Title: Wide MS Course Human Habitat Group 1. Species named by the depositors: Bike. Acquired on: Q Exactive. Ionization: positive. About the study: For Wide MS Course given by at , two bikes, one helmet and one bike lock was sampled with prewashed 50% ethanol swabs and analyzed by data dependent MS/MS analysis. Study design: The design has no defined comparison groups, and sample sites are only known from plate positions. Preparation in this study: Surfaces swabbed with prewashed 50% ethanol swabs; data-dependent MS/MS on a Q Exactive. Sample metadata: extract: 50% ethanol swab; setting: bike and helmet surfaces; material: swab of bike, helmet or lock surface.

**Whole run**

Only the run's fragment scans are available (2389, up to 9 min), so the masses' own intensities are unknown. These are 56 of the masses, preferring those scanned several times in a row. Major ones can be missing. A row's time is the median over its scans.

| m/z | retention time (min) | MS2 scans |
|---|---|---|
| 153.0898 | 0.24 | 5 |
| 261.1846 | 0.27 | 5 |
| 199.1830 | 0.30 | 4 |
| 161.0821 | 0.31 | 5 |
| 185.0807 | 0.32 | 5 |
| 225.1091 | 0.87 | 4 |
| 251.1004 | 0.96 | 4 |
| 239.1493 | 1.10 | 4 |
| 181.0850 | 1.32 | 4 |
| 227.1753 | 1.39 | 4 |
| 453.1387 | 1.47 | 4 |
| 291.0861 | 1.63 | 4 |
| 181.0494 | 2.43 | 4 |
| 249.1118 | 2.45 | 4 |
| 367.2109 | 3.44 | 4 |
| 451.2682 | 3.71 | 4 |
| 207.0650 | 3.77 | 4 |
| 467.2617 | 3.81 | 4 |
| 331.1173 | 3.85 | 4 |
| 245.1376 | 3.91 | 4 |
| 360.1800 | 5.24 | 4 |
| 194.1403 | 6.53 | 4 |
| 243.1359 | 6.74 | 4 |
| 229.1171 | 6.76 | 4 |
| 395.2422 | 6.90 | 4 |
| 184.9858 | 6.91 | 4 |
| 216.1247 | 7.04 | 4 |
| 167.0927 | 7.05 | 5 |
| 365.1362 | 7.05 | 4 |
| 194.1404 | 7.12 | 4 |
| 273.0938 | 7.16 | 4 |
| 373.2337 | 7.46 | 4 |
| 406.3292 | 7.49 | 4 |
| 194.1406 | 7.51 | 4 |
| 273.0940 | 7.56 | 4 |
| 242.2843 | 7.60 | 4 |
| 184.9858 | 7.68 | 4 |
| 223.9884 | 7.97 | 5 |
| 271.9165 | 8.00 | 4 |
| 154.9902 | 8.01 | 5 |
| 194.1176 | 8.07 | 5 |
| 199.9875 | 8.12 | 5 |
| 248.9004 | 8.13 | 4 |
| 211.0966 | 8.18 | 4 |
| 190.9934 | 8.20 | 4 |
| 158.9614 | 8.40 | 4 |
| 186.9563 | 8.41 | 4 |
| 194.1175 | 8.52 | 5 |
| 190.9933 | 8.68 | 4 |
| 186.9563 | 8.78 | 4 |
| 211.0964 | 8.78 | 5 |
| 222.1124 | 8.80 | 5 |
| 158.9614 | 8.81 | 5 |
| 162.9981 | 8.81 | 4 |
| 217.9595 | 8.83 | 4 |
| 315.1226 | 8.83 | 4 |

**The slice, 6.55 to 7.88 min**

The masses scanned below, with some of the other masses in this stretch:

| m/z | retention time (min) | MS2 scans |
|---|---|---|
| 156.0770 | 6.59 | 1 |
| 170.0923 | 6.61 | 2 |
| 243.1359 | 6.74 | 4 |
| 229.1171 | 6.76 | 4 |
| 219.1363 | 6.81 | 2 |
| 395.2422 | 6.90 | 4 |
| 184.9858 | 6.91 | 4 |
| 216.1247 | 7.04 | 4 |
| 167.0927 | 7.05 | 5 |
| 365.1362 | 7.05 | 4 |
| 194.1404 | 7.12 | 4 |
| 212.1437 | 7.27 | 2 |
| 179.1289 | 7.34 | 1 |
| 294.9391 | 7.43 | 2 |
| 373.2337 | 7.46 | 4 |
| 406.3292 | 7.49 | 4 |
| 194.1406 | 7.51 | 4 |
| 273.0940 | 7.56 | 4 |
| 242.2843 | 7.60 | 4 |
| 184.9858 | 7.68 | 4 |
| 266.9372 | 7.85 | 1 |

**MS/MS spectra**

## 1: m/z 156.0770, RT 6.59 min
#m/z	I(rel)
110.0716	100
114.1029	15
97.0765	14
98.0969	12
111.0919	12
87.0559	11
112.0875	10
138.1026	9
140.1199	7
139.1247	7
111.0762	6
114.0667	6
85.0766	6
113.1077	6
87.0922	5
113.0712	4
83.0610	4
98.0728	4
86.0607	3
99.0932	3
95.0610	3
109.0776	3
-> [M+H]+ of C6H9N3O2; best candidate, uncertain: histidine, NC(Cc1c[nH]cn1)C(=O)O.
Peak formulas, by exact mass: 85.0766: C4H9N2+; 87.0559: C3H7N2O+; 97.0765: C5H9N2+; 110.0716: C5H8N3+; 112.0875: C5H10N3+; 114.0667: C4H8N3O+
Possible structures for C6H9N3O2 [M+H]+ (probability): histidine, NC(Cc1c[nH]cn1)C(=O)O, p=54%; other, p=46%

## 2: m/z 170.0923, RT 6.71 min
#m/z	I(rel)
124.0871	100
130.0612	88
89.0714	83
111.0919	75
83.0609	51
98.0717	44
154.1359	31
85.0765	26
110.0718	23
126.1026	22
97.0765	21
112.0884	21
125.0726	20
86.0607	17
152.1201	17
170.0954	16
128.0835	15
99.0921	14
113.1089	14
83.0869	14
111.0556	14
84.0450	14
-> Ion C7H12N3O2+, likely [M+H]+ of C7H11N3O2; structure open.
Peak formulas, by exact mass: 83.0609: C4H7N2+; 84.0450: C4H6NO+; 85.0765: C4H9N2+; 86.0607: C4H8NO+; 89.0714: C3H9N2O+; 97.0765: C5H9N2+; 98.0717: C4H8N3+; 99.0921: C5H11N2+; 110.0718: C5H8N3+; 111.0556: C5H7N2O+; 111.0919: C6H11N2+; 124.0871: C6H10N3+; 126.1026: C6H12N3+; 130.0612: C4H8N3O2+

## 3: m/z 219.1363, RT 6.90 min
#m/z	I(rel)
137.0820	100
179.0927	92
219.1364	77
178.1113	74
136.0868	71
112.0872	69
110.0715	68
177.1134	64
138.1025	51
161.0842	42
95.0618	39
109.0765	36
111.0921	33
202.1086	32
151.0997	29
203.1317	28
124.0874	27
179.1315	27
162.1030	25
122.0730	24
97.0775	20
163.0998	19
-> Ion formula C10H15N6+; adduct and structure open.
Peak formulas, by exact mass: 109.0765: C6H9N2+; 110.0715: C5H8N3+; 111.0921: C6H11N2+; 112.0872: C5H10N3+; 124.0874: C6H10N3+; 136.0868: C7H10N3+; 137.0820: C6H9N4+; 138.1025: C7H12N3+; 162.1030: C9H12N3+; 202.1086: C10H12N5+; 219.1364: C10H15N6+ precursor

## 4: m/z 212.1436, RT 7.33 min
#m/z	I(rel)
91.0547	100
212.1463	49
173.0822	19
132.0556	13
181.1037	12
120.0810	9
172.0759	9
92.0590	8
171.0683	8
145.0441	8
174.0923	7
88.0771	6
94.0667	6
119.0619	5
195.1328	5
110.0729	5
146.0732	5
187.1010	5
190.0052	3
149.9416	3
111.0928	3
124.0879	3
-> Ion formula C15H18N+; adduct and structure open.
Peak formulas, by exact mass: 91.0547: C7H7+; 120.0810: C8H10N+

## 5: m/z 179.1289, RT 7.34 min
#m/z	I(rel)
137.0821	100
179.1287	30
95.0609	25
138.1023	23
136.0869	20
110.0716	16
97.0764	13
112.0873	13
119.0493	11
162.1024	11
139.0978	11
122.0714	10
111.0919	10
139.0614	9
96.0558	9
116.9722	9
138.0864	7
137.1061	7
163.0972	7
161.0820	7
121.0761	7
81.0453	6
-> Ion formula C9H15N4+; adduct and structure open.
Peak formulas, by exact mass: 81.0453: C4H5N2+; 95.0609: C5H7N2+; 96.0558: C4H6N3+; 97.0764: C5H9N2+; 110.0716: C5H8N3+; 111.0919: C6H11N2+; 112.0873: C5H10N3+; 121.0761: C7H9N2+; 122.0714: C6H8N3+; 136.0869: C7H10N3+; 137.0821: C6H9N4+; 138.1023: C7H12N3+; 139.0978: C6H11N4+; 162.1024: C9H12N3+; 163.0972: C8H11N4+; 179.1287: C9H15N4+ precursor

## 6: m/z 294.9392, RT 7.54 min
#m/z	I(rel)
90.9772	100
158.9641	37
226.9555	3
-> Likely salt cluster ion.

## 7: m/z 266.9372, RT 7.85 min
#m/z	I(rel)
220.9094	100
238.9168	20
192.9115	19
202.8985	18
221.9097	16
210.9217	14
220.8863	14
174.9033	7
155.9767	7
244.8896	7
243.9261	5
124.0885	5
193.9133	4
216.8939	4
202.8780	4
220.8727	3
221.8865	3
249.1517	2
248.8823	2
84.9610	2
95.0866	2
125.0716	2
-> Likely inorganic or metal-containing ion.

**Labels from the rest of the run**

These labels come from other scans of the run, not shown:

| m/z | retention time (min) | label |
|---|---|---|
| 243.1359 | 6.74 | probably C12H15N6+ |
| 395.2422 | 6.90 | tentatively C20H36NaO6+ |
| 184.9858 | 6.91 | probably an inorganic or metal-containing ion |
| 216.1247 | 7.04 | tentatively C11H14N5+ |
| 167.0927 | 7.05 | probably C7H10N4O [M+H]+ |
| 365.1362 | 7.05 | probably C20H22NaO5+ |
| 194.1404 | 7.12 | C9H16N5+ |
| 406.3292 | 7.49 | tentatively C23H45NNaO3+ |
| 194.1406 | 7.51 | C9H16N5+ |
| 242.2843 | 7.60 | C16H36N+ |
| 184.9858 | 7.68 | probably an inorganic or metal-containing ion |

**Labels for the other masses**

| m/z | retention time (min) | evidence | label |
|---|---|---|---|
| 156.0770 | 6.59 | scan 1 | tentatively histidine, C6H9N3O2 [M+H]+ |
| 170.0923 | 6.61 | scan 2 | probably C7H11N3O2 [M+H]+ |
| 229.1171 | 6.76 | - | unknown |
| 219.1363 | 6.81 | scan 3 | C10H15N6+ |
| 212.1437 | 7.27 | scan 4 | C15H18N+ |
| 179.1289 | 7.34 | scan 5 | C9H15N4+ |
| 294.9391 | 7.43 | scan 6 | probably a salt cluster ion |
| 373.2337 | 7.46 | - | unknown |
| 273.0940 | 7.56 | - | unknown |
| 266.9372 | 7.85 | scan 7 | probably an inorganic or metal-containing ion |